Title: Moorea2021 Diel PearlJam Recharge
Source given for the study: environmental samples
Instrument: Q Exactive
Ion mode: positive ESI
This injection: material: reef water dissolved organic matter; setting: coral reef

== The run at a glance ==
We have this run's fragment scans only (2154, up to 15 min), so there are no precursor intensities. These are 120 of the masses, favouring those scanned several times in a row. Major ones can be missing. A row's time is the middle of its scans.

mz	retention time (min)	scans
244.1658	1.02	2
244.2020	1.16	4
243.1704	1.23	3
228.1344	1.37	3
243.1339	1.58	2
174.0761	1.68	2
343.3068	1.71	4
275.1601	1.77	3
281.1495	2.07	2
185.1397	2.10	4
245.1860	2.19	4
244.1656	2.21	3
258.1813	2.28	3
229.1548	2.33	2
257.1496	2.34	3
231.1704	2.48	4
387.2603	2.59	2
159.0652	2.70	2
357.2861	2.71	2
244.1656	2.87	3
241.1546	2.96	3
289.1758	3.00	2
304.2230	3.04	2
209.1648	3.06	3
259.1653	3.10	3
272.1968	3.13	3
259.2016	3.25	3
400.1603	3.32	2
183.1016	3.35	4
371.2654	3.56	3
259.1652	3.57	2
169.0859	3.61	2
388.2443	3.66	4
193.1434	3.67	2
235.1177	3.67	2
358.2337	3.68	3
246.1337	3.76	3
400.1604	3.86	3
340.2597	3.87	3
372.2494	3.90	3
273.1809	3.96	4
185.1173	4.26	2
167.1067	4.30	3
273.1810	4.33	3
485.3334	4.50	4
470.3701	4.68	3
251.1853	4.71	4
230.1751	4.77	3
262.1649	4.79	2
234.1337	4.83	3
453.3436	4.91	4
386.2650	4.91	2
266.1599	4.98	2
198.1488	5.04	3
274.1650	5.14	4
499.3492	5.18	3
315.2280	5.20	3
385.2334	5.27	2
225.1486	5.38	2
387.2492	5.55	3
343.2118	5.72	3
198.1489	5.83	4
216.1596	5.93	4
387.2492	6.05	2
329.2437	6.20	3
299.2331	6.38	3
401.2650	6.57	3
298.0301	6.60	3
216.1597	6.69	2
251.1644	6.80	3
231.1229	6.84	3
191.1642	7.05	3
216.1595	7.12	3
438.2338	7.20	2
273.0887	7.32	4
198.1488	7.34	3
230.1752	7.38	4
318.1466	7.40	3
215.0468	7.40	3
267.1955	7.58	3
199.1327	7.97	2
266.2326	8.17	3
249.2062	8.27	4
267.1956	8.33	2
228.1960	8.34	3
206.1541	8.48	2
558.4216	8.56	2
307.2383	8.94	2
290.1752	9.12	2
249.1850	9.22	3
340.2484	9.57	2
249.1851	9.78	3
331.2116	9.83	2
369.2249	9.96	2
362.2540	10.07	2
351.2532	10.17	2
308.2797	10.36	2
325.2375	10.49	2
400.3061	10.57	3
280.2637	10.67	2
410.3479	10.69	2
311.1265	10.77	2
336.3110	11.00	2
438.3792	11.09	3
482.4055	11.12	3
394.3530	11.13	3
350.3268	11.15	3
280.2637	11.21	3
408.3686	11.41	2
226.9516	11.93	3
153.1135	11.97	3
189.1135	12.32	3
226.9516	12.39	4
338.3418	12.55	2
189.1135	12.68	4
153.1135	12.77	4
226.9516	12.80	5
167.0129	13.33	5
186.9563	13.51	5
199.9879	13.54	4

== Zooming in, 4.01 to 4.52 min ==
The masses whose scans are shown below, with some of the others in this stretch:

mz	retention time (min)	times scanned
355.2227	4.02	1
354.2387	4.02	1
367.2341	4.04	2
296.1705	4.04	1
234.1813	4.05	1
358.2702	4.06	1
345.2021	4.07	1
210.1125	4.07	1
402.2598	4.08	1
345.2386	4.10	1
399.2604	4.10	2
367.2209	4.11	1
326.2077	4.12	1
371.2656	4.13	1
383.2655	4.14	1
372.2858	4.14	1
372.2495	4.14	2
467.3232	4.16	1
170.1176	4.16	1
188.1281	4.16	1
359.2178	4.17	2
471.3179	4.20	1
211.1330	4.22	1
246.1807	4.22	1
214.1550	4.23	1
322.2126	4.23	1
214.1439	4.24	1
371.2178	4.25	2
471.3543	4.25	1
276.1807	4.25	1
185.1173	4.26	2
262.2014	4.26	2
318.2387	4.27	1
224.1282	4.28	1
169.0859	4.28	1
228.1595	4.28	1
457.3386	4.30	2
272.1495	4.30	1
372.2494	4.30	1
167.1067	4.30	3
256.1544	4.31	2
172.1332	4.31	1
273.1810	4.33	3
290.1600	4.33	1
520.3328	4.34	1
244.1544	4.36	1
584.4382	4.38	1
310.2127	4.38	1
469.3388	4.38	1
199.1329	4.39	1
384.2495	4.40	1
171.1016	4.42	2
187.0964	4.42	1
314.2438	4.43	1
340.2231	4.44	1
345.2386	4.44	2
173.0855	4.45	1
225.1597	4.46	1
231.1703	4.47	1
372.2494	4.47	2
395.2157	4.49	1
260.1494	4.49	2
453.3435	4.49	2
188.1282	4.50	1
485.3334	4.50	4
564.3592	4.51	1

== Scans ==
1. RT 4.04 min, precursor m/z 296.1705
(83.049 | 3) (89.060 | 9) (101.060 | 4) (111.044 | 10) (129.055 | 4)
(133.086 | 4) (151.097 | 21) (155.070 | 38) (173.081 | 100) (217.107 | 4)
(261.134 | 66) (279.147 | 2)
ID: Precursor loses H2O + NH3 to 261.134. The ion is C12H26NO7+.

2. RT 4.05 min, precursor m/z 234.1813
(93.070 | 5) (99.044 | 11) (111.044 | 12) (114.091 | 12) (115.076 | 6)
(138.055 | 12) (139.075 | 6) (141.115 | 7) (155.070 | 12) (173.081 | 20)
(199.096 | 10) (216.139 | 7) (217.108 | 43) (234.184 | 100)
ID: Low-mass fragments fit 115.076 C6H11O2+, 114.091 C6H12NO+.

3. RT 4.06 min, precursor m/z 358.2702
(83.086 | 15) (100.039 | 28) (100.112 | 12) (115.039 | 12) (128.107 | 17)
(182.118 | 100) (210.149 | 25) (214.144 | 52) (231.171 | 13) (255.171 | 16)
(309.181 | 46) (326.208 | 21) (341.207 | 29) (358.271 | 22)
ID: Tentative composition C18H36N3O4+.

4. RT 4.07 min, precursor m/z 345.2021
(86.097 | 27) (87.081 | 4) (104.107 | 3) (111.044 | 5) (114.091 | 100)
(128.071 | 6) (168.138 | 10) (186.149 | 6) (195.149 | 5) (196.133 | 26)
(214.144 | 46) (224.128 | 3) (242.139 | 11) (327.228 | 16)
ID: Likely formula C16H28N2O6 ([M+H]+, ion C16H29N2O6+).

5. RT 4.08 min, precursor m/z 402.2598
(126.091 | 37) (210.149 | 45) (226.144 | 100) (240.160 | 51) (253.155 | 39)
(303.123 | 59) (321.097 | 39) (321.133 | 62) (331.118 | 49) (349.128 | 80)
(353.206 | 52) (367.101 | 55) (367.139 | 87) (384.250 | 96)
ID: Precursor loses H2O to 384.250. The ion is C19H36N3O6+. A better scan would help confirm this. Much of the strong signal is not assigned to this ion.

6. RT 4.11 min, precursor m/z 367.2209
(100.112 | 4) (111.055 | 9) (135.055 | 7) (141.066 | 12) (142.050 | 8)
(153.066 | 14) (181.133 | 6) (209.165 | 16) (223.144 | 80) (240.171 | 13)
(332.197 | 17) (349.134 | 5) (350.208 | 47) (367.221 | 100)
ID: Likely formula C17H32N2O5 ([M+Na]+, ion C17H32N2NaO5+). Another ion of the same compound would help confirm this.

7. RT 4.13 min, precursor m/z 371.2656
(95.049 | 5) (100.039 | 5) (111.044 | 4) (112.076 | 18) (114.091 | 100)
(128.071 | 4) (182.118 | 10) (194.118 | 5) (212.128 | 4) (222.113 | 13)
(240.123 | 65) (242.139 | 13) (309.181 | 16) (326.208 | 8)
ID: Low-mass fragments fit 114.091 C6H12NO+, 112.076 C6H10NO+, 95.049 C6H7O+. Candidate ion formulas, none certain: C18H35N4O4+, score 0.37.

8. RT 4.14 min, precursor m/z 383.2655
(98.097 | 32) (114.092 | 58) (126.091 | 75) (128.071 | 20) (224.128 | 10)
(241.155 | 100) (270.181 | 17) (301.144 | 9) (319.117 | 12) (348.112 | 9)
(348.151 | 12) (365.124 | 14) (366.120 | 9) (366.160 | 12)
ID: Tentative composition C19H35N4O4+.

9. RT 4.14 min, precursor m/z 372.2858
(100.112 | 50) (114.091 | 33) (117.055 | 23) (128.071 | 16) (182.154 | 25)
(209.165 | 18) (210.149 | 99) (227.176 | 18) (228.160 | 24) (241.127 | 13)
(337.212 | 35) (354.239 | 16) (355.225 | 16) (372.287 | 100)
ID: Tentative composition C19H38N3O4+.

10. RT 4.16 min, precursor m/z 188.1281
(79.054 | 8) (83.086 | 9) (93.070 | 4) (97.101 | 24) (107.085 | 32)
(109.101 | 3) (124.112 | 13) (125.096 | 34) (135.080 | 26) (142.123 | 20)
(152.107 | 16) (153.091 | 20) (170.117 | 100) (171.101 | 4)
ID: Precursor loses H2O to 170.117, H2O + NH3 to 153.091, 2 H2O to 152.107, CH2O2 to 142.123. [M+H]+ of C9H17NO3; best candidate, uncertain: 9-amino-9-oxononanoic acid, NC(=O)CCCCCCCC(=O)O.
Chance of each structure for C9H17NO3 [M+H]+:
  9-amino-9-oxononanoic acid, NC(=O)CCCCCCCC(=O)O: 53%
  8-amino-7-oxononanoic acid, CC(N)C(=O)CCCCCC(=O)O: 7%
  8-amino-2-methyl-8-oxooctanoic acid, CC(CCCCCC(N)=O)C(=O)O: 5%
  none of these: 35%

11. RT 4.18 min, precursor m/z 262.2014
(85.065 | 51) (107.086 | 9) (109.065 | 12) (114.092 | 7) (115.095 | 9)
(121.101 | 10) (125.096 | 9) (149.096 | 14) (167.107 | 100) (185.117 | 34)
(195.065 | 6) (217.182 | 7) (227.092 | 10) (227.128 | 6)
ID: Likely formula C13H24O4 ([M+NH4]+, ion C13H28NO4+).

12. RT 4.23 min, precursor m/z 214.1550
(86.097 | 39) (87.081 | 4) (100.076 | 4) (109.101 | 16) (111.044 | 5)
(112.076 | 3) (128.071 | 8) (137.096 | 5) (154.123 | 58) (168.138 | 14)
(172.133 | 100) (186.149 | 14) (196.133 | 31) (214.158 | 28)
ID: Tentative composition C10H20N3O2+.

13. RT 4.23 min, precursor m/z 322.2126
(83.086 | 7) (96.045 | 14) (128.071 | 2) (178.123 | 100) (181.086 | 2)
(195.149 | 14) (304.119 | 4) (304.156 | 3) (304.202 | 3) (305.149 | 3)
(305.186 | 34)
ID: Tentative composition C17H28N3O3+.

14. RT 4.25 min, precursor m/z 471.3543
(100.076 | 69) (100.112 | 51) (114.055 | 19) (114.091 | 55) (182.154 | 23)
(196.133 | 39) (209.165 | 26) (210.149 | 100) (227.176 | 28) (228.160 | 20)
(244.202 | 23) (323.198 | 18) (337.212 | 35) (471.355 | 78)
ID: Likely formula C24H46N4O5 ([M+H]+, ion C24H47N4O5+).

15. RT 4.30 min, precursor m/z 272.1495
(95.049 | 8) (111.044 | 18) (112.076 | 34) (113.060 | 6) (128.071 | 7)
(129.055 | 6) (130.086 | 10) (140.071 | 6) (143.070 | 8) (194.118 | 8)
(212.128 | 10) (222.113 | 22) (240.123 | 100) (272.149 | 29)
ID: The ion is C13H22NO5+.

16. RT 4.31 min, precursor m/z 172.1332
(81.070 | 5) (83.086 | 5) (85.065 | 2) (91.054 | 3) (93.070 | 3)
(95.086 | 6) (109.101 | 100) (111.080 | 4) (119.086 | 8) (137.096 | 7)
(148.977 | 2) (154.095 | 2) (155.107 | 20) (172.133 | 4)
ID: Likely formula C9H14O2 ([M+NH4]+, ion C9H18NO2+).

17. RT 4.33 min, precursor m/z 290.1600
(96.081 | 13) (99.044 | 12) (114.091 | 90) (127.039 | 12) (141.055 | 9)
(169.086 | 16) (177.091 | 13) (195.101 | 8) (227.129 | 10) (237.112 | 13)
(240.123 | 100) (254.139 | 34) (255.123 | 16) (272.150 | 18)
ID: The ion is C13H24NO6+.

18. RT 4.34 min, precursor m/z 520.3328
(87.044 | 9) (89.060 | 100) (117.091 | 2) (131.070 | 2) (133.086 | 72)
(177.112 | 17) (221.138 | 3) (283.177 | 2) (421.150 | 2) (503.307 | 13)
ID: C22H46O12, seen as [M+NH4]+. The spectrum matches undecaethylene glycol, OCCOCCOCCOCCOCCOCCOCCOCCOCCOCCOCCO (MSI level 2).

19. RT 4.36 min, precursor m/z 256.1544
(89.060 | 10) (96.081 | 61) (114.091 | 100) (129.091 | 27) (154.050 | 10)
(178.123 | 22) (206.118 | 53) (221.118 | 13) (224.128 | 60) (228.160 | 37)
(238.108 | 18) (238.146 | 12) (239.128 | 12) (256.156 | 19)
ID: The ion is C13H22NO4+.

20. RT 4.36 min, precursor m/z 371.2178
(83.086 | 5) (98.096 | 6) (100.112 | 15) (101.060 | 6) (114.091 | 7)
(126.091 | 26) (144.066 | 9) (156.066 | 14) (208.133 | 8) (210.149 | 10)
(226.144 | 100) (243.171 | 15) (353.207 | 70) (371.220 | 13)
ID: Likely formula C18H30N2O6 ([M+H]+, ion C18H31N2O6+).

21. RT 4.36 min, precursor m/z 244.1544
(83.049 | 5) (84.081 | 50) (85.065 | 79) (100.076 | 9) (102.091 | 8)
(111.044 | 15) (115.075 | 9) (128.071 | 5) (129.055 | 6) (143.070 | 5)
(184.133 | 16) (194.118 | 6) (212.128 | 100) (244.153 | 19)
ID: The ion is C12H22NO4+.

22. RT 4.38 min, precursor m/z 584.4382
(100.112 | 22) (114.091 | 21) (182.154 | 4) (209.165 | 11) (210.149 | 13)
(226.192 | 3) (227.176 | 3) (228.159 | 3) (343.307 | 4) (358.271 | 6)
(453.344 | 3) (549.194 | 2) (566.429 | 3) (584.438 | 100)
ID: Likely formula C30H57N5O6 ([M+H]+, ion C30H58N5O6+).

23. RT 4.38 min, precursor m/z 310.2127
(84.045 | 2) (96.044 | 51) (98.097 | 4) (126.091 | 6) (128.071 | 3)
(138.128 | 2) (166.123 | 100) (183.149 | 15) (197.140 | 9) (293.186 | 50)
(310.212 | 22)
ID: The ion is C16H28N3O3+.

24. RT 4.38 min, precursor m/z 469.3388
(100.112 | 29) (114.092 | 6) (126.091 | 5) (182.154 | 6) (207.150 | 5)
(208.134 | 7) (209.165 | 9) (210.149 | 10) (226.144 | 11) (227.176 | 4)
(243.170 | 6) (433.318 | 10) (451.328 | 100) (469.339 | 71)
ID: Likely formula C24H44N4O5 ([M+H]+, ion C24H45N4O5+). Likely class: Lactams.

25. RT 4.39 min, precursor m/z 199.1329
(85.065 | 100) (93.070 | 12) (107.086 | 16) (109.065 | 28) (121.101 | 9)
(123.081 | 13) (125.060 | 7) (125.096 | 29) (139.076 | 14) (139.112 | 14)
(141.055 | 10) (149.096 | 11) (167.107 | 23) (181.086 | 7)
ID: Likely formula C11H18O3 ([M+H]+, ion C11H19O3+).

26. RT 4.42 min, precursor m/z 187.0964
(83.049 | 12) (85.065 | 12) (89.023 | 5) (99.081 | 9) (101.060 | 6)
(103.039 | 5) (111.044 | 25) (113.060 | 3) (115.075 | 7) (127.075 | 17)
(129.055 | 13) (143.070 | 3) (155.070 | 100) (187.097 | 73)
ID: The ion is C9H15O4+.

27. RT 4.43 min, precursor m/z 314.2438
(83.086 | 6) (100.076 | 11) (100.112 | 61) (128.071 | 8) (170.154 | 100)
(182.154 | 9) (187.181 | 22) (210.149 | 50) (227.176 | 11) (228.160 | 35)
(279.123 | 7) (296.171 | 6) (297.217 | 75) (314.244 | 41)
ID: Likely formula C16H31N3O3 ([M+H]+, ion C16H32N3O3+).

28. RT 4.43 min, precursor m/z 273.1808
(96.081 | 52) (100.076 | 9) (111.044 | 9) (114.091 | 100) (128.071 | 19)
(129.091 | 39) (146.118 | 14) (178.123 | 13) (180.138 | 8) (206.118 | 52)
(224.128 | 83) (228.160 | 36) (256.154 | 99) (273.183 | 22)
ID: Likely formula C13H24N2O4 ([M+H]+, ion C13H25N2O4+).
Chance of each structure for C13H24N2O4 [M+H]+:
  COC(=O)CCCCCNC(=O)CCCCC(N)=O (in silico): 19%
  none of these: 81%

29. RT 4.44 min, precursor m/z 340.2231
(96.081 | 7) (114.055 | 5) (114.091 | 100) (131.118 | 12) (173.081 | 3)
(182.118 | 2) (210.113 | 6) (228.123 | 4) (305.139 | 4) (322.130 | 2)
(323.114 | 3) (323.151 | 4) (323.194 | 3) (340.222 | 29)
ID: Tentative composition C17H30N3O4+.

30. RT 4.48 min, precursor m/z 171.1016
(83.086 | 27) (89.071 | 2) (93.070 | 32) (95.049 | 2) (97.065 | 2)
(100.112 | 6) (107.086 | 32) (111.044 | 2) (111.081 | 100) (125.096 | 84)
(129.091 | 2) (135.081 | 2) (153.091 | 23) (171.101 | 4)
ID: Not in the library, but it fragments like 3-phenyllactic acid (O=C(O)C(O)Cc1ccccc1) offset by +4.0313 = +H4. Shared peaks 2, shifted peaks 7. Formula C9H14O3, [M+H]+. Probably four more hydrogens; the site is not known. The formula is firmer than the structure.

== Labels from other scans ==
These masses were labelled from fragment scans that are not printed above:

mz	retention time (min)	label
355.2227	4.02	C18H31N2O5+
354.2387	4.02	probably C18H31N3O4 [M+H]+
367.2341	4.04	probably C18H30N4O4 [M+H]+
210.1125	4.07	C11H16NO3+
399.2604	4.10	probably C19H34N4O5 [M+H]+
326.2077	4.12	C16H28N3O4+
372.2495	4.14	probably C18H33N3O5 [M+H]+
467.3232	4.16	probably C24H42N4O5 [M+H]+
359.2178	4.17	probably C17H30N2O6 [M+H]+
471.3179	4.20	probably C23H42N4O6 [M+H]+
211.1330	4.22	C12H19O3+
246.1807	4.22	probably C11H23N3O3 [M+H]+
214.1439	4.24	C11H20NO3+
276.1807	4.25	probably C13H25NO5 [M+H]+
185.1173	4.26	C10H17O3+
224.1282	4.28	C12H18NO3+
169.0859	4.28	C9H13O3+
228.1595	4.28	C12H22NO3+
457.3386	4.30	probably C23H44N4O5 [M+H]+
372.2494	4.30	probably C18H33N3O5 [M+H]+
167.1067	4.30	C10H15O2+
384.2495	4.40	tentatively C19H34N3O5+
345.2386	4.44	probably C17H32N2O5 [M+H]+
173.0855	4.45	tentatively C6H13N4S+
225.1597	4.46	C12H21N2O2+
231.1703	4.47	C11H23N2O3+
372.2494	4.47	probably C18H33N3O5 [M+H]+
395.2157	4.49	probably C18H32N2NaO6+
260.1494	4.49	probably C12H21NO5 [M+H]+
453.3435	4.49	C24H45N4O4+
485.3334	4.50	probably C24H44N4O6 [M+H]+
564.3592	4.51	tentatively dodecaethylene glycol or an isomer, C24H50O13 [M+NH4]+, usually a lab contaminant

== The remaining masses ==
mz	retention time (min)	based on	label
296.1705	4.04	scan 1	C12H26NO7+
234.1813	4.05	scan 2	unknown
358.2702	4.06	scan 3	tentatively C18H36N3O4+
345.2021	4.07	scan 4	probably C16H28N2O6 [M+H]+
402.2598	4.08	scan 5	probably C19H36N3O6+ (the spectrum may be mixed)
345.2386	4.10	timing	probably [M+H]+ of the molecule that gives 367.2209 (C17H32N2O5)
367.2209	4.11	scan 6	probably C17H32N2O5 [M+Na]+
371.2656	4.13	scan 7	unknown
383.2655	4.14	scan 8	tentatively C19H35N4O4+
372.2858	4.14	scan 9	tentatively C19H38N3O4+
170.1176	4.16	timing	probably [M+H-H2O]+ of the molecule that gives 188.1281 (tentatively 9-amino-9-oxononanoic acid)
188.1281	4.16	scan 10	tentatively 9-amino-9-oxononanoic acid, C9H17NO3 [M+H]+
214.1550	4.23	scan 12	tentatively C10H20N3O2+
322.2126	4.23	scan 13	tentatively C17H28N3O3+
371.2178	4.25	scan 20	probably C18H30N2O6 [M+H]+
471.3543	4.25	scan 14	probably C24H46N4O5 [M+H]+
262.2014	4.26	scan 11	probably C13H24O4 [M+NH4]+
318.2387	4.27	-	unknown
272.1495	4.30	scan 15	C13H22NO5+
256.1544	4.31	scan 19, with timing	probably [M+H-NH3]+ of the molecule that gives 273.1810 (C13H24N2O4)
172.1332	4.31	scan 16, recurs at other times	probably C9H14O2 [M+NH4]+ (perhaps background, or a peak's tail)
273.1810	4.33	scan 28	probably C13H24N2O4 [M+H]+
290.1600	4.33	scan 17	C13H24NO6+
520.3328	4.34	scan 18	putatively undecaethylene glycol, C22H46O12 [M+NH4]+, usually a lab contaminant
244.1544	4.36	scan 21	C12H22NO4+
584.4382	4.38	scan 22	probably C30H57N5O6 [M+H]+
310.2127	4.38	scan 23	C16H28N3O3+
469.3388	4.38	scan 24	probably C24H44N4O5 [M+H]+
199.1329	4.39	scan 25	probably C11H18O3 [M+H]+
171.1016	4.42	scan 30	probably C9H14O3 [M+H]+
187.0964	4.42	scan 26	C9H15O4+
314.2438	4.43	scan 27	probably C16H31N3O3 [M+H]+
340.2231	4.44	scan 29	tentatively C17H30N3O4+
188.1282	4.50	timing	probably [M+NH4]+ of the molecule that gives 171.1016 (C9H14O3)

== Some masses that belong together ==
- At 4.11 min, 2 masses probably come from one molecule, C17H32N2O5: 367.2209 [M+Na]+ and 345.2386 [M+H]+.
- At 4.16 min, 2 masses probably come from one molecule, tentatively 9-amino-9-oxononanoic acid (C9H17NO3): 188.1281 [M+H]+ and 170.1176 [M+H-H2O]+.
- At 4.33 min, 2 masses probably come from one molecule, C13H24N2O4: 273.1810 [M+H]+ and 256.1544 [M+H-NH3]+.
- At 4.42 min, 2 masses probably come from one molecule, C9H14O3: 171.1016 [M+H]+ and 188.1282 [M+NH4]+.